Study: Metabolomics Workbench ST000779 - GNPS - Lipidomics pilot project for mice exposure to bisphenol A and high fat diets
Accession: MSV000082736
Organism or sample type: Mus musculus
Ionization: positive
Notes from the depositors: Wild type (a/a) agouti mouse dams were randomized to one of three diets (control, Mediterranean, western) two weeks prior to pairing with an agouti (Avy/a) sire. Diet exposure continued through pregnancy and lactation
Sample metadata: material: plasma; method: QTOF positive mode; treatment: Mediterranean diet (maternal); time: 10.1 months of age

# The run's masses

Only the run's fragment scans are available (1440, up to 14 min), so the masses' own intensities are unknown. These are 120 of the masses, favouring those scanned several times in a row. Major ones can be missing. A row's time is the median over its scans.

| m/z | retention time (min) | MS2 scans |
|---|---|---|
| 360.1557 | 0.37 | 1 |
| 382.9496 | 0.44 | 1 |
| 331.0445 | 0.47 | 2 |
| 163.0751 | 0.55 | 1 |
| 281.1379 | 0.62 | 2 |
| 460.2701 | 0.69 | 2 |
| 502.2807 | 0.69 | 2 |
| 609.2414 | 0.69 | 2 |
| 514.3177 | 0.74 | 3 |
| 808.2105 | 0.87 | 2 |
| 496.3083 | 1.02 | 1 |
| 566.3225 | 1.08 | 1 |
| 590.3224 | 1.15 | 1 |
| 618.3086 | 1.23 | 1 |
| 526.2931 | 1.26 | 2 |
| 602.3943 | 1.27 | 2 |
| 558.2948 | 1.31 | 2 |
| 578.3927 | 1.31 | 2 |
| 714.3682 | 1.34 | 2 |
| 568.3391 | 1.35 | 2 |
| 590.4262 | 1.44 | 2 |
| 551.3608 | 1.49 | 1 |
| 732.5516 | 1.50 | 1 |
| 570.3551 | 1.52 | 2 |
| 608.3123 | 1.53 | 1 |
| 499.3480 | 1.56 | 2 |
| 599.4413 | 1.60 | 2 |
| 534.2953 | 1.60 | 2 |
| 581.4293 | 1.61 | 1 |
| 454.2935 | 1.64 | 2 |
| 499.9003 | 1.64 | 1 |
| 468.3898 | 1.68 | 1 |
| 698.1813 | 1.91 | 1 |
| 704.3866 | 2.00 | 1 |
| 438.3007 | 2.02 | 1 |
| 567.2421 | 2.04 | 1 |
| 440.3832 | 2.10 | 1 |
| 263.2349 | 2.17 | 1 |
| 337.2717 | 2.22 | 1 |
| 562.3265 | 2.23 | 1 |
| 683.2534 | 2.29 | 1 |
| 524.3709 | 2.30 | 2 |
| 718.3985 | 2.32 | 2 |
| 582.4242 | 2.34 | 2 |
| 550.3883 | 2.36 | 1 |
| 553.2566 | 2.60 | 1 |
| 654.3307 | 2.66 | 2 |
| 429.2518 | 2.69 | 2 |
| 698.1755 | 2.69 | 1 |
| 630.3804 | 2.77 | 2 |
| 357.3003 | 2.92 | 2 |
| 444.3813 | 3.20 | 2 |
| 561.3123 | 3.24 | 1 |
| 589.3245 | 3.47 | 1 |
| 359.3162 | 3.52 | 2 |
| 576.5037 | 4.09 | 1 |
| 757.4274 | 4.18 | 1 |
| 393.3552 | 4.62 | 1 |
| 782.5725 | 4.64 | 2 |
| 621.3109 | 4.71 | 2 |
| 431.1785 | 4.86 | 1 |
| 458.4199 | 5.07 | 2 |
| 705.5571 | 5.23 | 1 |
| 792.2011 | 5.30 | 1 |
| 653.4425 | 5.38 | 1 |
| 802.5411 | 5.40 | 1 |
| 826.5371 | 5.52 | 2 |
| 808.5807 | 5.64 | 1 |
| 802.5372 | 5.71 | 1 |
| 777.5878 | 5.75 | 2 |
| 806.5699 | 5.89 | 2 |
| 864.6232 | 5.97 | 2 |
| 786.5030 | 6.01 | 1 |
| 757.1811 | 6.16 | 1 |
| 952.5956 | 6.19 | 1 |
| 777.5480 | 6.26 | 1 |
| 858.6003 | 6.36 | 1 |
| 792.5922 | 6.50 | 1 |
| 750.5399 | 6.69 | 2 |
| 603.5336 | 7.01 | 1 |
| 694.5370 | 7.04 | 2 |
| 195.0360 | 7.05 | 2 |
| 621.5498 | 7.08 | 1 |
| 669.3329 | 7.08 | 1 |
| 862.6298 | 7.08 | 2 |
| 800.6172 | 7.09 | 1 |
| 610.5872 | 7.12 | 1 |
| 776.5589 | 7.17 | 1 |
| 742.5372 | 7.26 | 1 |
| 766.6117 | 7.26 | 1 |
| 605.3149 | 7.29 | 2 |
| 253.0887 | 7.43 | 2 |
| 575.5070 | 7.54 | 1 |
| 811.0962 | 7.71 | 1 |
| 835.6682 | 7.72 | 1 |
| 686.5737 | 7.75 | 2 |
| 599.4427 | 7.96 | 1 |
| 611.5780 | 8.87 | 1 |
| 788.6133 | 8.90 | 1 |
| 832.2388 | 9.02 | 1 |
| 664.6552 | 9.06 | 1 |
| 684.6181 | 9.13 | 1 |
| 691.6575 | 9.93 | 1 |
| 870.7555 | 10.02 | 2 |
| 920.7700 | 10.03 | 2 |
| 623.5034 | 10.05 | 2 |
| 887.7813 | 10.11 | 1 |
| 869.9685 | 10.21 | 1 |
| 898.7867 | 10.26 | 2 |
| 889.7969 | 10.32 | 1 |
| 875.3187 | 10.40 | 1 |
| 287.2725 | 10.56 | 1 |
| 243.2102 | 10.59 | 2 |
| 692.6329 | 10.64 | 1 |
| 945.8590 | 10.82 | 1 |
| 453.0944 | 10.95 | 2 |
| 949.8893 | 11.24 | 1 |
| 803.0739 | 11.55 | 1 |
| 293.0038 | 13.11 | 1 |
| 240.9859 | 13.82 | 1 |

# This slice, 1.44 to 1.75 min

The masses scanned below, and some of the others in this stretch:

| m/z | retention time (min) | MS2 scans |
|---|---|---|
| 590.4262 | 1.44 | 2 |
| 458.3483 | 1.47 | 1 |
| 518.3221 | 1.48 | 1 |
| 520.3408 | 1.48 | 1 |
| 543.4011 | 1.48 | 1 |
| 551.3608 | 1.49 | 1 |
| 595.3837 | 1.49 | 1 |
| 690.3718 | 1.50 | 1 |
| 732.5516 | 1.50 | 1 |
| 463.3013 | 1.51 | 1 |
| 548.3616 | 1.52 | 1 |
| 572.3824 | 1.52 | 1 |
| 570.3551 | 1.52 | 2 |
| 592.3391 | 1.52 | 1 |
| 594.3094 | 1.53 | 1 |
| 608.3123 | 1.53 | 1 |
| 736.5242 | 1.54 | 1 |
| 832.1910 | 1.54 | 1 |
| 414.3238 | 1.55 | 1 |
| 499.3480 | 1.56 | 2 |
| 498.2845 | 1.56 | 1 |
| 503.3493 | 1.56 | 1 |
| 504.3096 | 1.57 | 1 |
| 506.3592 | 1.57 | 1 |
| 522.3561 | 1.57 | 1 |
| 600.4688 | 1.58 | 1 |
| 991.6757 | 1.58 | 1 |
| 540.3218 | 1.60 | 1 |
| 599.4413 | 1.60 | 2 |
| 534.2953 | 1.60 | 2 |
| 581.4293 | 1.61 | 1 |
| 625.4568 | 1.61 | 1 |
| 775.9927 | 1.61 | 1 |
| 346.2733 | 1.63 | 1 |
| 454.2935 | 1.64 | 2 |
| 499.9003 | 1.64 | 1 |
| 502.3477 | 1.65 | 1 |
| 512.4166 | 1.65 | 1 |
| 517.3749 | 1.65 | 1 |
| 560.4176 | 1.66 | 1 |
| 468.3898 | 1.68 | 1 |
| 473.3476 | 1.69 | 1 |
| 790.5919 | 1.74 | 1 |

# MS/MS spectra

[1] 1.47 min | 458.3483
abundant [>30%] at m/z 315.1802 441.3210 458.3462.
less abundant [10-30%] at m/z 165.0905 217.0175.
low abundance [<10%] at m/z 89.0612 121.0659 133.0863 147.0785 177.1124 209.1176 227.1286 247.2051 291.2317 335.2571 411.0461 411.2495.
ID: The ion is C25H48NO6+. Estimated probability 0.99. Likely class: Benzene and substituted derivatives.
Assigned peaks: 458.3462 C25H48NO6+ (precursor); 441.3210 C25H45O6+; 315.1802 C16H27O6+; 247.2051 C17H27O+; 209.1176 C12H17O3+; 165.0905 C10H13O2+

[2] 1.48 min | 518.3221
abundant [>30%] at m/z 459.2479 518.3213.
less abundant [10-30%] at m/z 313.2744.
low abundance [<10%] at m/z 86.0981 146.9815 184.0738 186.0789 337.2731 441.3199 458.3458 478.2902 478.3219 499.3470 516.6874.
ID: Tentatively the lipid LPC 16:0 (C24H50NO7P, [M+Na]+). Estimated probability 0.61.
Assigned peaks: 518.3213 C24H50NNaO7P+ (precursor); 478.2902 C21H46NNaO7P+; 459.2479 C21H41NaO7P+; 313.2744 C19H37O3+; 146.9815 C2H5NaO4P+

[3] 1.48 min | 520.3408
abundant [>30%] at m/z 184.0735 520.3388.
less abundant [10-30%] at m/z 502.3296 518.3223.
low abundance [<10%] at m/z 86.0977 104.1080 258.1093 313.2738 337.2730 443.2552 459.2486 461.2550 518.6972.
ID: LPC 18:2, C26H50NO7P, [M+H]+; lysophosphatidylcholine by its class-specific fragments.
Assigned peaks: 520.3388 C26H51NO7P+ (precursor); 502.3296 C26H49NO6P+; 337.2730 C21H37O3+; 313.2738 C19H37O3+; 184.0735 C5H15NO4P+; 104.1080 C5H14NO+

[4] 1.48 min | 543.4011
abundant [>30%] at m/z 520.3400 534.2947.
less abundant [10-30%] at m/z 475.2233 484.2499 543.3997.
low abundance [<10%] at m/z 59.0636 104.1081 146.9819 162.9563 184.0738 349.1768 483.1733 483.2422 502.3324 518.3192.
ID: Ion formula probably C29H55N2O7+. Another ion of the same compound would help confirm this. Some main peaks are unassigned, so the spectrum may be mixed.

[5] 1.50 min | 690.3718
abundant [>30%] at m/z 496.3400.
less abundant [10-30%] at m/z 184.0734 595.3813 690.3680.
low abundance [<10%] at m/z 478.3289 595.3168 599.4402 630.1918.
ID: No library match. Ranked ion formulas (unconfirmed): C30H62NO12P2+ 0.12.

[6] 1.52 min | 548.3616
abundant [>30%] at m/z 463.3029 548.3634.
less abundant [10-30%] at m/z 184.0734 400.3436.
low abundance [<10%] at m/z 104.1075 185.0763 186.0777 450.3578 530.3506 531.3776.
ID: Ion formula probably C28H53NO7P+. The selected precursor is its M+2 isotope peak.

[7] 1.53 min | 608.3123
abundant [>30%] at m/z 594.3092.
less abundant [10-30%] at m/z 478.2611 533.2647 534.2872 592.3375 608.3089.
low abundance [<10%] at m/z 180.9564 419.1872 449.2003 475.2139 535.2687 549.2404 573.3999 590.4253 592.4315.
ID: Ion formula probably C30H52KNO7P+. Another ion of the same compound would help confirm this.

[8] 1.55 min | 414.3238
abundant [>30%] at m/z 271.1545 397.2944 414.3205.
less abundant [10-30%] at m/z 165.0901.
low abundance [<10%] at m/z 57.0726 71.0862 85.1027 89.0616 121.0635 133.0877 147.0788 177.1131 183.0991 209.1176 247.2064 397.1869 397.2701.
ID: C23H44NO5+; most likely C23H40O5 as [M+NH4]+. No structure assigned. Estimated probability 0.99.
Assigned peaks: 414.3205 C23H44NO5+ (precursor); 397.2944 C23H41O5+; 271.1545 C14H23O5+; 209.1176 C12H17O3+; 71.0862 C5H11+
Ranked candidates for C23H40O5 [M+NH4]+: CCCCCCC(C)(C)c1ccc(OCCOCCOCCOCCO)cc1 0.43; nonoxynol 4, CCCCCCCCCc1ccc(OCCOCCOCCOCCO)cc1 0.14; CCCCCC(C)(CC)c1ccc(OCCOCCOCCOCCO)cc1 0.03; other 0.40

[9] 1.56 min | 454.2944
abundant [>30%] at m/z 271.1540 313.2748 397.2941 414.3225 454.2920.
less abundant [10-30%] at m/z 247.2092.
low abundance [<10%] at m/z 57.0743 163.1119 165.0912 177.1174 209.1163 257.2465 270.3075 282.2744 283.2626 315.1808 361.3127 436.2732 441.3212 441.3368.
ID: Fragments are those of a lysophosphatidylethanolamine. Mass fits LPE 16:0, C21H44NO7P, as [M+H]+.
Assigned peaks: 454.2920 C21H45NO7P+ (precursor); 313.2748 C19H37O3+; 283.2626 C18H35O2+; 209.1163 C12H17O3+; 165.0912 C10H13O2+

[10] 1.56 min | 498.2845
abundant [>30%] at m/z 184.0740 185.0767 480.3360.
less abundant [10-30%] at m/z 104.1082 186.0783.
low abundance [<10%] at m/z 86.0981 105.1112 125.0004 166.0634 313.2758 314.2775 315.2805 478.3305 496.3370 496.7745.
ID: Tentatively the lipid PC 14:0;O (C22H44NO9P, [M+H]+). Estimated probability 0.73.
Assigned peaks: 313.2758 C19H37O3+; 184.0740 C5H15NO4P+; 104.1082 C5H14NO+

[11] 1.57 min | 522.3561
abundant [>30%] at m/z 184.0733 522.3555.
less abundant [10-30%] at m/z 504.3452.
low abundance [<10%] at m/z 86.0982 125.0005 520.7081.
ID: The ion is C26H53NO7P+. Estimated probability 1.00.
Assigned peaks: 522.3555 C26H53NO7P+ (precursor); 504.3452 C26H51NO6P+; 184.0733 C5H15NO4P+

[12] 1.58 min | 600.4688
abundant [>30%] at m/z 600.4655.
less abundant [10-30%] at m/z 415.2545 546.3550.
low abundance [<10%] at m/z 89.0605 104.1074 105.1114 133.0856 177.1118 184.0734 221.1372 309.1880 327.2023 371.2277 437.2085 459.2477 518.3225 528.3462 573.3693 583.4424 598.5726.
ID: The ion is C30H66NO10+. Estimated probability 0.99. Likely class: Organooxygen compounds.
Assigned peaks: 600.4655 C30H66NO10+ (precursor); 583.4424 C30H63O10+; 415.2545 C18H39O10+; 177.1118 C8H17O4+; 133.0856 C6H13O3+; 89.0605 C4H9O2+

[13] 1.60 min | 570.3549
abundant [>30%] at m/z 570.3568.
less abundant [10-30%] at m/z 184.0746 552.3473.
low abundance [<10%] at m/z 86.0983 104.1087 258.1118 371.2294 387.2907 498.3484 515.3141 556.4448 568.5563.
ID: Lipid: LPC 22:5 (C30H52NO7P, [M+H]+).
Assigned peaks: 570.3568 C30H53NO7P+ (precursor); 552.3473 C30H51NO6P+; 515.3141 C27H48O7P+; 184.0746 C5H15NO4P+

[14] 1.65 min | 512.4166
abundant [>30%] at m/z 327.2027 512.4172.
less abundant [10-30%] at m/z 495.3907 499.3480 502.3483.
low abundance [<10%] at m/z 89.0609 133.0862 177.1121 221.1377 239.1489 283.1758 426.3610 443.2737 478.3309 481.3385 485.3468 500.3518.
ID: C26H58NO8+; most likely C26H54O8 as [M+NH4]+. No structure assigned. Estimated probability 0.96.
Assigned peaks: 512.4172 C26H58NO8+ (precursor); 495.3907 C26H55O8+; 327.2027 C14H31O8+; 283.1758 C12H27O7+; 177.1121 C8H17O4+; 133.0862 C6H13O3+; 89.0609 C4H9O2+
Ranked candidates for C26H54O8 [M+NH4]+: Dodecylheptaglycol, CCCCCCCCCCCCOCCOCCOCCOCCOCCOCCOCCO 0.18; CCCCCCCCCCC(C)OCCOCCOCCOCCOCCOCCOCCO (in silico) 0.04; other 0.78

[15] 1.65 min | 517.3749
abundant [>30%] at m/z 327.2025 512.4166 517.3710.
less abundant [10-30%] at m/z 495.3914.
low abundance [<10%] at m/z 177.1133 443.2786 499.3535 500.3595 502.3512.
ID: Elutes with scan 14, and the two masses fit one molecule, C26H54O8, as [M+NH4]+ there and [M+Na]+ here. The ion is then C26H54NaO8+.

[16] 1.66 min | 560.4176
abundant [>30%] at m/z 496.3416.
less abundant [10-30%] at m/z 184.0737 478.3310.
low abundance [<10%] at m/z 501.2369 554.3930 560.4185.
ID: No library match. Ranked ion formulas (unconfirmed): C30H58NO8+ 0.21.

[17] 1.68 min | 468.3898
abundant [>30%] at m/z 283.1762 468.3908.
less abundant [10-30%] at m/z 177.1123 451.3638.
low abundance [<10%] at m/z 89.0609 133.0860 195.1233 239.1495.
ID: C24H54NO7+; most likely C24H50O7 as [M+NH4]+. No structure assigned. Estimated probability 0.98. Likely class: Organooxygen compounds.
Assigned peaks: 468.3908 C24H54NO7+ (precursor); 451.3638 C24H51O7+; 283.1762 C12H27O7+
Ranked candidates for C24H50O7 [M+NH4]+: Hexaethylene glycol monododecyl ether, CCCCCCCCCCCCOCCOCCOCCOCCOCCOCCO 0.45; CCCCCCCCCCC(C)OCCOCCOCCOCCOCCOCCO (in silico) 0.04; CCCCCCCC(CCCC)OCCOCCOCCOCCOCCOCCO 0.03; other 0.48

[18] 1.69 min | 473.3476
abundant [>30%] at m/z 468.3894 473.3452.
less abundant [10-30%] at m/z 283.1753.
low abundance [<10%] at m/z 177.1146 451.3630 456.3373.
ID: Comes out with scan 17, and together they fit one molecule, C24H50O7, as [M+NH4]+ there and [M+Na]+ here. So this ion is probably C24H50NaO7+.

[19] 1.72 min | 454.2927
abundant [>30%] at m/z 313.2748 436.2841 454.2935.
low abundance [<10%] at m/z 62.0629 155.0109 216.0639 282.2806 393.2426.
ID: [M+H]+ of LPE 16:0, C21H44NO7P (rule-based lipid annotation).
Assigned peaks: 454.2935 C21H45NO7P+ (precursor); 436.2841 C21H43NO6P+; 393.2426 C19H38O6P+; 313.2748 C19H37O3+; 282.2806 C18H36NO+

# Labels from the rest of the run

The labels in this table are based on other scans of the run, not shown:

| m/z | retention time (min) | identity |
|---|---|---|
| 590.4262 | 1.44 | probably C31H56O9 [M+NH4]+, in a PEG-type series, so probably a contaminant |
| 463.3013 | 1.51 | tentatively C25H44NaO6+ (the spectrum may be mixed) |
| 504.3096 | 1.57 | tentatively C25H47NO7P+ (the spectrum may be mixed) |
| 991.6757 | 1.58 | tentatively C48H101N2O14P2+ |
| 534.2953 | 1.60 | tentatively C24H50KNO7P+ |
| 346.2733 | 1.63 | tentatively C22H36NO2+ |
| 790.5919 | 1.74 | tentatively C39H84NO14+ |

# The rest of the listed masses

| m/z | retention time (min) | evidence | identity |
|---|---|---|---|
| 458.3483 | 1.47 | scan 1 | C25H48NO6+, in a PEG-type series, so probably a contaminant |
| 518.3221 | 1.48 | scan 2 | tentatively LPC 16:0, C24H50NO7P [M+Na]+ |
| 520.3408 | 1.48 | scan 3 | LPC 18:2, C26H50NO7P [M+H]+ |
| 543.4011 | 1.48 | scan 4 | tentatively C29H55N2O7+ (the spectrum may be mixed) |
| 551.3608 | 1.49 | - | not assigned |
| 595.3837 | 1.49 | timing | probably [M+Na]+ of the molecule that gives 590.4262 (C31H56O9), in a PEG-type series, so probably a contaminant |
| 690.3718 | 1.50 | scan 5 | not assigned |
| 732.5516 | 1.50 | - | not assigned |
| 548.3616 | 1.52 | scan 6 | perhaps an isotope peak of C28H53NO7P+ |
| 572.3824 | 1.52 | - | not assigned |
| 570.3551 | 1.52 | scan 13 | LPC 22:5, C30H52NO7P [M+H]+ |
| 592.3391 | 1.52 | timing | probably [M+Na]+ of the molecule that gives 570.3551 (LPC 22:5) |
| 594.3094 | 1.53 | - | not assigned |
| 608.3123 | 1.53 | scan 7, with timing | probably [M+K]+ of the molecule that gives 570.3551 (LPC 22:5) |
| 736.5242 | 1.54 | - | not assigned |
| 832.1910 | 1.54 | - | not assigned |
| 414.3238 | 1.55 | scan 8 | probably C23H40O5 [M+NH4]+, in a PEG-type series, so probably a contaminant |
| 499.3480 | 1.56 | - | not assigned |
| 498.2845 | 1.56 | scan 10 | tentatively PC 14:0;O, C22H44NO9P [M+H]+ |
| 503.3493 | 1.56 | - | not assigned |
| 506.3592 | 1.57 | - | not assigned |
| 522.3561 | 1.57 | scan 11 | C26H53NO7P+ |
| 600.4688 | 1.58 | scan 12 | C30H66NO10+, in a PEG-type series, so probably a contaminant |
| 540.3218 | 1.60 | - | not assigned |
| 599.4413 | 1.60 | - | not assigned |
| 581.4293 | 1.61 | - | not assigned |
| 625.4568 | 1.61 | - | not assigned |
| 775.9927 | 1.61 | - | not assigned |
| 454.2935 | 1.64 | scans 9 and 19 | LPE 16:0, C21H44NO7P [M+H]+ |
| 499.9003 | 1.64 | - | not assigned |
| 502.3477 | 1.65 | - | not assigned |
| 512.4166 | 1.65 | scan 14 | probably C26H54O8 [M+NH4]+, in a PEG-type series, so probably a contaminant |
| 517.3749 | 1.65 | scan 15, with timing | probably [M+Na]+ of the molecule that gives 512.4166 (C26H54O8), in a PEG-type series, so probably a contaminant |
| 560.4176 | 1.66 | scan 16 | not assigned |
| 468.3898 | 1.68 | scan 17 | probably C24H50O7 [M+NH4]+, in a PEG-type series, so probably a contaminant |
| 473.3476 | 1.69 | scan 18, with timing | probably [M+Na]+ of the molecule that gives 468.3898 (C24H50O7), in a PEG-type series, so probably a contaminant |

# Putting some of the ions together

- At 1.44 min, 2 masses probably come from one molecule, C31H56O9, in a PEG-type series, so probably a contaminant: 590.4262 [M+NH4]+ and 595.3837 [M+Na]+.
- At 1.52 min, 3 masses probably come from one molecule, LPC 22:5 (C30H52NO7P): 570.3551 [M+H]+, 592.3391 [M+Na]+ and 608.3123 [M+K]+.
- At 1.65 min, 2 masses probably come from one molecule, C26H54O8, in a PEG-type series, so probably a contaminant: 512.4166 [M+NH4]+ and 517.3749 [M+Na]+.
- At 1.68 min, 2 masses probably come from one molecule, C24H50O7, in a PEG-type series, so probably a contaminant: 468.3898 [M+NH4]+ and 473.3476 [M+Na]+.